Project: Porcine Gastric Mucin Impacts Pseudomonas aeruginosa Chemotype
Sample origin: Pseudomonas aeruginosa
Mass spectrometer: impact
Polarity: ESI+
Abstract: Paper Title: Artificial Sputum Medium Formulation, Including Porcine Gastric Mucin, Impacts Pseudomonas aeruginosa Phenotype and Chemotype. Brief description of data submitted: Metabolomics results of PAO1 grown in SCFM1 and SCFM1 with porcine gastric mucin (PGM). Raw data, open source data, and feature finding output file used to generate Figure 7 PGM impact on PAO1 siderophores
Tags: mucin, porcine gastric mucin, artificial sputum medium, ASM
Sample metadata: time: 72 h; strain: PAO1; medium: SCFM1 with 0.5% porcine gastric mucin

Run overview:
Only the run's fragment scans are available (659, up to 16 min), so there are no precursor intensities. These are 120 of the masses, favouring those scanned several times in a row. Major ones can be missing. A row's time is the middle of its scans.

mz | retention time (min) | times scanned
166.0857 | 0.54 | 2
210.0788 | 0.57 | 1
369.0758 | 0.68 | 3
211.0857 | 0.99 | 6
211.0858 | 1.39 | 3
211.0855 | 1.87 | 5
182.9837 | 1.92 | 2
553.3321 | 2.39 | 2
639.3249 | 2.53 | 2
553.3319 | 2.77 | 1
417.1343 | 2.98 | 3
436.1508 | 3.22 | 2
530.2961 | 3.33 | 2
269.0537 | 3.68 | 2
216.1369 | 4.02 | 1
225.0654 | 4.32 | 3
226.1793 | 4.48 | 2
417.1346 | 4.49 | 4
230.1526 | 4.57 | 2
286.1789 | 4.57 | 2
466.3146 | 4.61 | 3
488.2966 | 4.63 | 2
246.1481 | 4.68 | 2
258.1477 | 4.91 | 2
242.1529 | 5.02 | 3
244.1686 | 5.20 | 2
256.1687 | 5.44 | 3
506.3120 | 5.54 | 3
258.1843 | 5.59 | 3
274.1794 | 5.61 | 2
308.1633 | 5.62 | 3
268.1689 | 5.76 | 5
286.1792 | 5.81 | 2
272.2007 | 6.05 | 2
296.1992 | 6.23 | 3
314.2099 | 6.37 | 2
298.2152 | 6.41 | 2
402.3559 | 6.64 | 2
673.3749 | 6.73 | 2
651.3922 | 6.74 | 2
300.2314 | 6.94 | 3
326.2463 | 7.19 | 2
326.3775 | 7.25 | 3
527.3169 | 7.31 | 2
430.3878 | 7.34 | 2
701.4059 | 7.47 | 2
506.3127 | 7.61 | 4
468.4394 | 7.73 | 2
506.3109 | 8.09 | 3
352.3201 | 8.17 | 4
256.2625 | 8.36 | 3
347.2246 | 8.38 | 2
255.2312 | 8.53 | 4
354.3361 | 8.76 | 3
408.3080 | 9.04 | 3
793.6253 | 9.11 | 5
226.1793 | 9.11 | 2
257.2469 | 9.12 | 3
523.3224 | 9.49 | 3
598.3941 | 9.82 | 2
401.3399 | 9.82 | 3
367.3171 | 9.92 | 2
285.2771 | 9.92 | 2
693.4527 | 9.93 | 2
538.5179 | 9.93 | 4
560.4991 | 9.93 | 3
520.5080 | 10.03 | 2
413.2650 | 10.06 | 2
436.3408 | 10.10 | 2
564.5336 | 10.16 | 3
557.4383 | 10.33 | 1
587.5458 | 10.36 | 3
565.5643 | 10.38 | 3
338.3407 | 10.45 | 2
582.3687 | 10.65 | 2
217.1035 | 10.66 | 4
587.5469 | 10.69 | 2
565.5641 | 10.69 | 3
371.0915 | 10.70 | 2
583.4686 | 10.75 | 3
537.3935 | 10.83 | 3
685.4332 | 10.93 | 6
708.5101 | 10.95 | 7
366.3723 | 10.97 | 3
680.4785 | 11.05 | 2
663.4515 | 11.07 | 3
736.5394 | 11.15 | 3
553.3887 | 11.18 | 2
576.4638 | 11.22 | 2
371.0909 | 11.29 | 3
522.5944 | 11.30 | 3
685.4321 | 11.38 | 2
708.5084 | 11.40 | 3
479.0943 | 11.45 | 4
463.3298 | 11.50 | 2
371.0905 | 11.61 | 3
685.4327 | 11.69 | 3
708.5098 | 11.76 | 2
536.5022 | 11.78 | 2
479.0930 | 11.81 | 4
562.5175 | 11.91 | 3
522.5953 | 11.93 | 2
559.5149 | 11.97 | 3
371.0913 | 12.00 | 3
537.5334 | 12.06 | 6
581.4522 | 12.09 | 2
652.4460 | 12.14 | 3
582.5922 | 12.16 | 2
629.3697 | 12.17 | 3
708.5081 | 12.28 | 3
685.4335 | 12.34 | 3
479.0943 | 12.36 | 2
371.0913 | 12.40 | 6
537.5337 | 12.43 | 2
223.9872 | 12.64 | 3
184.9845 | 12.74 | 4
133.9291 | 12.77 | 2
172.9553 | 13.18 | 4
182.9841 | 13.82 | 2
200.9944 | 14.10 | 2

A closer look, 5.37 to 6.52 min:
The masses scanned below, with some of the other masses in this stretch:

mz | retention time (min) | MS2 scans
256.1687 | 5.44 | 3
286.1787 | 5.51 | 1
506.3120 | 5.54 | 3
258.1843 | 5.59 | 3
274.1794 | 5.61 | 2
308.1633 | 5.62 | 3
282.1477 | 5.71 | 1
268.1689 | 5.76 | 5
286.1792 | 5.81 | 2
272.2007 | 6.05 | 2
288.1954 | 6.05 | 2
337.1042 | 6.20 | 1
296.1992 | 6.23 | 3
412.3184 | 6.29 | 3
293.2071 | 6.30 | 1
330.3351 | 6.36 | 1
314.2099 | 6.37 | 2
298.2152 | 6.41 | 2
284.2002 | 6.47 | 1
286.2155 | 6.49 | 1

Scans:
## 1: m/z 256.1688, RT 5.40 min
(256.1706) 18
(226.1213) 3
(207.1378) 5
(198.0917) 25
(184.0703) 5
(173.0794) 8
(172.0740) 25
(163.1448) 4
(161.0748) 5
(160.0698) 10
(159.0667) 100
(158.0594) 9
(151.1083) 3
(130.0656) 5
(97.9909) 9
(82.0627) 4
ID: Composition C17H22NO+; not identified further. Likely class: Quinolines and derivatives.

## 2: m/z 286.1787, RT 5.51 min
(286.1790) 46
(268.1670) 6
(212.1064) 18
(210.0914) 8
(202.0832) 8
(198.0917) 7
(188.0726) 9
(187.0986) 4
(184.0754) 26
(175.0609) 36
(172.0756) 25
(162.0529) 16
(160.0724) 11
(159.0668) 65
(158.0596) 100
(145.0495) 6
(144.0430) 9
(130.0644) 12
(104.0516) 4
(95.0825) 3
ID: Tentatively CCCCCC=CCc1c(C)c(O)c2ccccc2[n+]1[O-] or a related isomer (C18H23NO2, [M+H]+). Likely class: Quinolines and derivatives.

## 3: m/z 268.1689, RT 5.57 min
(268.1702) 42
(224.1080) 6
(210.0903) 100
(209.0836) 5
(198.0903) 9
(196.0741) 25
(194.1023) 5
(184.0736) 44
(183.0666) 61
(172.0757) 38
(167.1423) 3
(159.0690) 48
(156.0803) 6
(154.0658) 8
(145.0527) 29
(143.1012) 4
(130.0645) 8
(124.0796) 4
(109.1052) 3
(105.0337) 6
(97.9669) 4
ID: Small ions: 156.0803 C11H10N+, 130.0645 C9H8N+. No confident formula. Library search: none.

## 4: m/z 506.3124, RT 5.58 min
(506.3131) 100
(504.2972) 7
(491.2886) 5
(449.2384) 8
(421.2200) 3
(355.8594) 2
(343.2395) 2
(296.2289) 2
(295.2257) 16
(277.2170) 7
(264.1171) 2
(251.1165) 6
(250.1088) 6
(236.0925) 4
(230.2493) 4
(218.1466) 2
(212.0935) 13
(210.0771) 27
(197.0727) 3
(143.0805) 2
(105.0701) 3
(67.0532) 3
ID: Small ions: 143.0805 C6H11N2O2+, 105.0701 C8H9+, 67.0532 C5H7+. No confident formula. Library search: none.

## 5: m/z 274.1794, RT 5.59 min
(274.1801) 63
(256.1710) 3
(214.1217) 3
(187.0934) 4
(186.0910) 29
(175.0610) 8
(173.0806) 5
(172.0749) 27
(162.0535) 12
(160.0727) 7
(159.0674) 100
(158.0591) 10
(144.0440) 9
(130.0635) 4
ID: Ion C17H24NO2+, likely [M+H]+ of C17H23NO2; structure open. Likely class: Quinolines and derivatives.
Structure candidates for C17H23NO2 [M+H]+, most likely first: 2-n-octyl-4-hydroxyquinoline N-oxide, CCCCCCCCc1cc(O)c2ccccc2[n+]1[O-], p=0.48; 2-heptyl-1-methoxy-4(1H)-quinolinone, CCCCCCCc1cc(=O)c2ccccc2n1OC, p=0.05; not listed, p=0.47

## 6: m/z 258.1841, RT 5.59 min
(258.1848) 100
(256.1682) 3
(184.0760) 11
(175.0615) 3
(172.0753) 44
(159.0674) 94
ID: Tentatively 2-n-octyl-4-hydroxyquinoline, CCCCCCCCc1cc(=O)c2ccccc2[nH]1 (C17H23NO, [M+H]+). Likely class: Quinolines and derivatives.
Structure candidates for C17H23NO [M+H]+, most likely first: 2-n-octyl-4-hydroxyquinoline, CCCCCCCCc1cc(=O)c2ccccc2[nH]1, p=0.62; 2-(6-methylheptyl)-1H-quinolin-4-one, CC(C)CCCCCc1cc(=O)c2ccccc2[nH]1, p=0.05; 2-(4-methylheptyl)-1H-quinolin-4-one, CCCC(C)CCCc1cc(=O)c2ccccc2[nH]1, p=0.04; not listed, p=0.29

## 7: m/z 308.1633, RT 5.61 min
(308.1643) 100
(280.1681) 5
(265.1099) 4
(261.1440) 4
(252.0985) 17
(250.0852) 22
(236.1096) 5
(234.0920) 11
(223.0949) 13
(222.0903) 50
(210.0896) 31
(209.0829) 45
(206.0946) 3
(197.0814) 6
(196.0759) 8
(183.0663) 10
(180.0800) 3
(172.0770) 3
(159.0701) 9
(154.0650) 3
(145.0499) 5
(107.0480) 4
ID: Composition C20H22NO2+; not identified further.

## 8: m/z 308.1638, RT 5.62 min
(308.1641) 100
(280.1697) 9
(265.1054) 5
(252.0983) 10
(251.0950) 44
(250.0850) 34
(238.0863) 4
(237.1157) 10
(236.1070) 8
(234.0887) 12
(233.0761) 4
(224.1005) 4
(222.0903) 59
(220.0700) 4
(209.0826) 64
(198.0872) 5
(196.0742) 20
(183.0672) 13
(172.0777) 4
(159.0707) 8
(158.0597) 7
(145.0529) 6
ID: Ion C20H22NO2+, likely [M+H]+ of C20H21NO2; structure open.

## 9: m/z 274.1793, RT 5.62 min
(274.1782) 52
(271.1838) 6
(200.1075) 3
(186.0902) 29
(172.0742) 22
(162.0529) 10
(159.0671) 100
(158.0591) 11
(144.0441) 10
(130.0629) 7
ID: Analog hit: 2-Nonylquinolin-4(1h)-One | CCCCCCCCCc1cc(=O)c2ccccc2[nH]1 | [M+H]+ | delta +1.9793 | +O -CH2. Ion C17H24NO2+, neutral C17H23NO2. Treat the relationship as a lead only.

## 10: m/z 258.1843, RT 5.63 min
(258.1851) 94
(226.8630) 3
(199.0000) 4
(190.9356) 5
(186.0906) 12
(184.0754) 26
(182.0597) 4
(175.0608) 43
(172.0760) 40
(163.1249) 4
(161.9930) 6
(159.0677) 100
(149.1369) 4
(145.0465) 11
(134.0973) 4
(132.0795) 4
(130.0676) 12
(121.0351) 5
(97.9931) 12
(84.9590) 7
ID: Ion C17H24NO+, likely [M+H]+ of C17H23NO; structure open. Likely class: Quinolines and derivatives. A better scan would help confirm this.
Structure candidates for C17H23NO [M+H]+, most likely first: 2-n-octyl-4-hydroxyquinoline, CCCCCCCCc1cc(=O)c2ccccc2[nH]1, p=0.39; 2-(6-methylheptyl)-1H-quinolin-4-one, CC(C)CCCCCc1cc(=O)c2ccccc2[nH]1, p=0.04; 2-(5-methylheptyl)-1H-quinolin-4-one, CCC(C)CCCCc1cc(=O)c2ccccc2[nH]1, p=0.03; 2-(4-methylheptyl)-1H-quinolin-4-one, CCCC(C)CCCc1cc(=O)c2ccccc2[nH]1, p=0.03; 6-butyl-2-(2-methylpropyl)-1H-quinolin-4-one, CCCCc1ccc2[nH]c(CC(C)C)cc(=O)c2c1, p=0.03; not listed, p=0.48

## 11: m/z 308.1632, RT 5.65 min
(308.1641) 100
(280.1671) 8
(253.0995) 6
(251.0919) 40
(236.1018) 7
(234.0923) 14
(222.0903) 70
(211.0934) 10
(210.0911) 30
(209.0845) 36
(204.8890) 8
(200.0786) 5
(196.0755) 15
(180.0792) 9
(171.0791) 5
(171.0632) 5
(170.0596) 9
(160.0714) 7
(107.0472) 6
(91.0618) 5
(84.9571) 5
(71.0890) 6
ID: Losses from the precursor: CO to 280.1671. Ion C20H22NO2+, likely [M+H]+ of C20H21NO2; structure open.

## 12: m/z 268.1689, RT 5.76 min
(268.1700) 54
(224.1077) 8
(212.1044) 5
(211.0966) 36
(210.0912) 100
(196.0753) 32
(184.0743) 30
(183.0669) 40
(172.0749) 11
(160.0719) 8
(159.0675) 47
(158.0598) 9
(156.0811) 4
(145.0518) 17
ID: Level 4: C18H21NO | [M+H]+.

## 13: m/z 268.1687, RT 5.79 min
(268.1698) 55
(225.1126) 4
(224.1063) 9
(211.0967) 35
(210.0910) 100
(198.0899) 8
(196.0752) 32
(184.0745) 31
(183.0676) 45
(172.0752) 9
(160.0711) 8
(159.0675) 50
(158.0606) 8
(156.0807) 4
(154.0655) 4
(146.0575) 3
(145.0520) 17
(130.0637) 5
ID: Formula C18H21NO ([M+H]+), rings plus double bonds: 9. No structure assigned.

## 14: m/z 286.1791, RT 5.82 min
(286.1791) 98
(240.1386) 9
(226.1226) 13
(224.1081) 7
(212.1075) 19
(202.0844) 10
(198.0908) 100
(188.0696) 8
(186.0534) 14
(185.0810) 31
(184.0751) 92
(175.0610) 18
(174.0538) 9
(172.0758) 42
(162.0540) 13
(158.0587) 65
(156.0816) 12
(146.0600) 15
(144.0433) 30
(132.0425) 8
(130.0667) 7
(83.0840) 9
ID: C18H24NO2+ fits the precursor's mass; [M+H]+ of C18H23NO2. Structure not assigned.

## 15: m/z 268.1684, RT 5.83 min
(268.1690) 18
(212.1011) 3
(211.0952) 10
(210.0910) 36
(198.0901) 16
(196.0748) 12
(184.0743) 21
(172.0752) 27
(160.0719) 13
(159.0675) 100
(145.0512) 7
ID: Appears at about the same time as scan 14, and together they fit one molecule, C18H23NO2, as [M+H]+ there and [M+H-H2O]+ here. The ion is then C18H22NO+.
Structure candidates for C18H21NO [M+H]+, most likely first: CCCCCC=CC=Cc1cc(=O)c2ccccc2[nH]1 (in silico), p=0.11; CCCCC=C1CC1c1[nH]c2ccccc2c(=O)c1C, p=0.05; not listed, p=0.84

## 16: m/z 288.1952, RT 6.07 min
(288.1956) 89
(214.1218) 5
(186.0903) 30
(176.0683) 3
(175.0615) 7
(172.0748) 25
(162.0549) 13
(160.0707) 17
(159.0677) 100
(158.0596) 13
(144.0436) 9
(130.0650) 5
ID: Level 3: related to the [M+H]+ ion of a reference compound, CCCCCCCCCc1c(C)c(O)c2ccccc2[n+]1[O-], with -CH2 (-14.0157 Da). Ion C18H26NO2+, neutral C18H25NO2. Most simply one CH2 fewer (demethylated form or lower homolog), position undetermined. The scaffold is a hypothesis.

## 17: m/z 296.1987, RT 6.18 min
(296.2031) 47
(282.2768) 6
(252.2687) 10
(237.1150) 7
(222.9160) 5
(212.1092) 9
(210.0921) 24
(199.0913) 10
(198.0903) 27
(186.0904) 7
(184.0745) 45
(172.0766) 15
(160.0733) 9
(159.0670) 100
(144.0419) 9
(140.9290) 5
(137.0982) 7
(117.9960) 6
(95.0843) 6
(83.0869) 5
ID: Formula candidates: C20H26NO+ 0.57. Top candidate: [M+H]+ of C20H25NO. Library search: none.

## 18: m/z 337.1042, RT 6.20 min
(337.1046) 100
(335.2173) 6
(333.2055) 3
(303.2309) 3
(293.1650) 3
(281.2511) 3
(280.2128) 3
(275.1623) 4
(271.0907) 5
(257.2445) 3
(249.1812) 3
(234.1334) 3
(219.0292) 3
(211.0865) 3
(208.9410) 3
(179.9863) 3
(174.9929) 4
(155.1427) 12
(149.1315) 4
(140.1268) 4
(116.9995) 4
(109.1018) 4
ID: Small ions: 155.1427 C10H19O+, 149.1315 C11H17+. No confident formula. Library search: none.

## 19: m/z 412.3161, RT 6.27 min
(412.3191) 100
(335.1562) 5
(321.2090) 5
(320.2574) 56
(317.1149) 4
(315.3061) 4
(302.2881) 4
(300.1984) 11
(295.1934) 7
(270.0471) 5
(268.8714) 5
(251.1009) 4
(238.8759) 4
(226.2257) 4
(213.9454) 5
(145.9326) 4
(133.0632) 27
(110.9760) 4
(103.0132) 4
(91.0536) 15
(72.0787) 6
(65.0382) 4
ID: Small ions: 91.0536 C7H7+, 65.0382 C5H5+. Possible markers: 91.0536 (benzyl or tropylium). No confident formula. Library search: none.

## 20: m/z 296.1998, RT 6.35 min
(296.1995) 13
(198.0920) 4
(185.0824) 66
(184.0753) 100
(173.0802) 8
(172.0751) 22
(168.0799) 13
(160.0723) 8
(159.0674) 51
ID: Formula only (level 4): ion C20H26NO+; adduct uncertain.

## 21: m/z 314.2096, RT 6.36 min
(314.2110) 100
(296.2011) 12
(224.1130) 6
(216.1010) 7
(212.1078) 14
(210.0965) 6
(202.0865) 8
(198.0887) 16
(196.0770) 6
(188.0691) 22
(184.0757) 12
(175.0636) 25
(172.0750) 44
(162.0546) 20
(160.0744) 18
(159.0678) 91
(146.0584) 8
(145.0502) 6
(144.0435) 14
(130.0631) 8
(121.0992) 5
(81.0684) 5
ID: Ion C20H28NO2+, likely [M+H]+ of C20H27NO2; structure open. Likely class: Quinolines and derivatives.

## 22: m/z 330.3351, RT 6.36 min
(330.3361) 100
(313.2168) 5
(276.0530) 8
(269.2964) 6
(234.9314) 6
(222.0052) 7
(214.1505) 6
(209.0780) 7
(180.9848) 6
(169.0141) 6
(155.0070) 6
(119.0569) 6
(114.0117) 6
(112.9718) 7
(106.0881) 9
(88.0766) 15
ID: Tentative composition C20H44NO2+. A better scan would help confirm this.

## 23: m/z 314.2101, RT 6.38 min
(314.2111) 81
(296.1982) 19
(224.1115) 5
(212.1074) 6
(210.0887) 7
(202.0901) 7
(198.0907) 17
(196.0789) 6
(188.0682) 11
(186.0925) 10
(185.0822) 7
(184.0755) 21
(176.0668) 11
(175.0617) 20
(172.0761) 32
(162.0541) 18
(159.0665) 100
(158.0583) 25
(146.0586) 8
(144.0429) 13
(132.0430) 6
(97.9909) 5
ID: Tentative composition C20H28NO2+. Another ion of the same compound would help confirm this.

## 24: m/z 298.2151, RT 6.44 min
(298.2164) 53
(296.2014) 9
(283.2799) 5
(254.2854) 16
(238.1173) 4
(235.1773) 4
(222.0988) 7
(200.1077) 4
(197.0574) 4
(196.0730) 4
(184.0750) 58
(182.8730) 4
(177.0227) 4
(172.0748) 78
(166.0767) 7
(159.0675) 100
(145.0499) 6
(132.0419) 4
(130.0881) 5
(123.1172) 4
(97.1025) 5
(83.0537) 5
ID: Formula candidates: C20H28NO+ 0.90. Top candidate: [M+H]+ of C20H27NO. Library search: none.

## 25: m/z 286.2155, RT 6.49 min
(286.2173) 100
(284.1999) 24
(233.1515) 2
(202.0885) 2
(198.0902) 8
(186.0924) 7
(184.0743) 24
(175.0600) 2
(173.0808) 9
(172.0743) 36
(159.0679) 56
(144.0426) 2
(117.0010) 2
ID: Formula candidates: C19H28NO+ 0.82. Top candidate: [M+H]+ of C19H27NO. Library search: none.

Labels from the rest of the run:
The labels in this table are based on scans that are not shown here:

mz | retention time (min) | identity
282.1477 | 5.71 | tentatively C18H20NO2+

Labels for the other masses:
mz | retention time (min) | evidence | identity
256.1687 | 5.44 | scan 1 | C17H22NO+
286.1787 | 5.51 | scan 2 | tentatively CCCCCC=CCc1c(C)c(O)c2ccccc2[n+]1[O-] or an isomer, C18H23NO2 [M+H]+
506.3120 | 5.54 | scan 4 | unknown
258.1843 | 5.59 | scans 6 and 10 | tentatively 2-n-octyl-4-hydroxyquinoline, C17H23NO [M+H]+
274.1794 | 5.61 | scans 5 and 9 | probably C17H23NO2 [M+H]+
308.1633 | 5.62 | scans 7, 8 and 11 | probably C20H21NO2 [M+H]+
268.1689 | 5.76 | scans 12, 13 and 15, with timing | probably [M+H-H2O]+ of the molecule that gives 286.1792 (C18H23NO2)
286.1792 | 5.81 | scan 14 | probably C18H23NO2 [M+H]+
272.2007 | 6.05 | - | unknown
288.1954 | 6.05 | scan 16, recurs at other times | probably C18H25NO2 [M+H]+ (perhaps background, or a peak's tail)
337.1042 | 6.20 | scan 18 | unknown
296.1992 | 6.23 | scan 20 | C20H26NO+
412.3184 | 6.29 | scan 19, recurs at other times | unknown (perhaps background, or a peak's tail)
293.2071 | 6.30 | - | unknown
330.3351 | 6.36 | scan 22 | tentatively C20H44NO2+
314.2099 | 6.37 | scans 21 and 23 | probably C20H27NO2 [M+H]+
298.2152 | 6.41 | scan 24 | unknown
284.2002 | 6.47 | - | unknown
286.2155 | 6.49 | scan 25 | unknown

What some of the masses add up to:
- At 5.81 min, 2 masses probably come from one molecule, C18H23NO2: 286.1792 [M+H]+ and 268.1689 [M+H-H2O]+.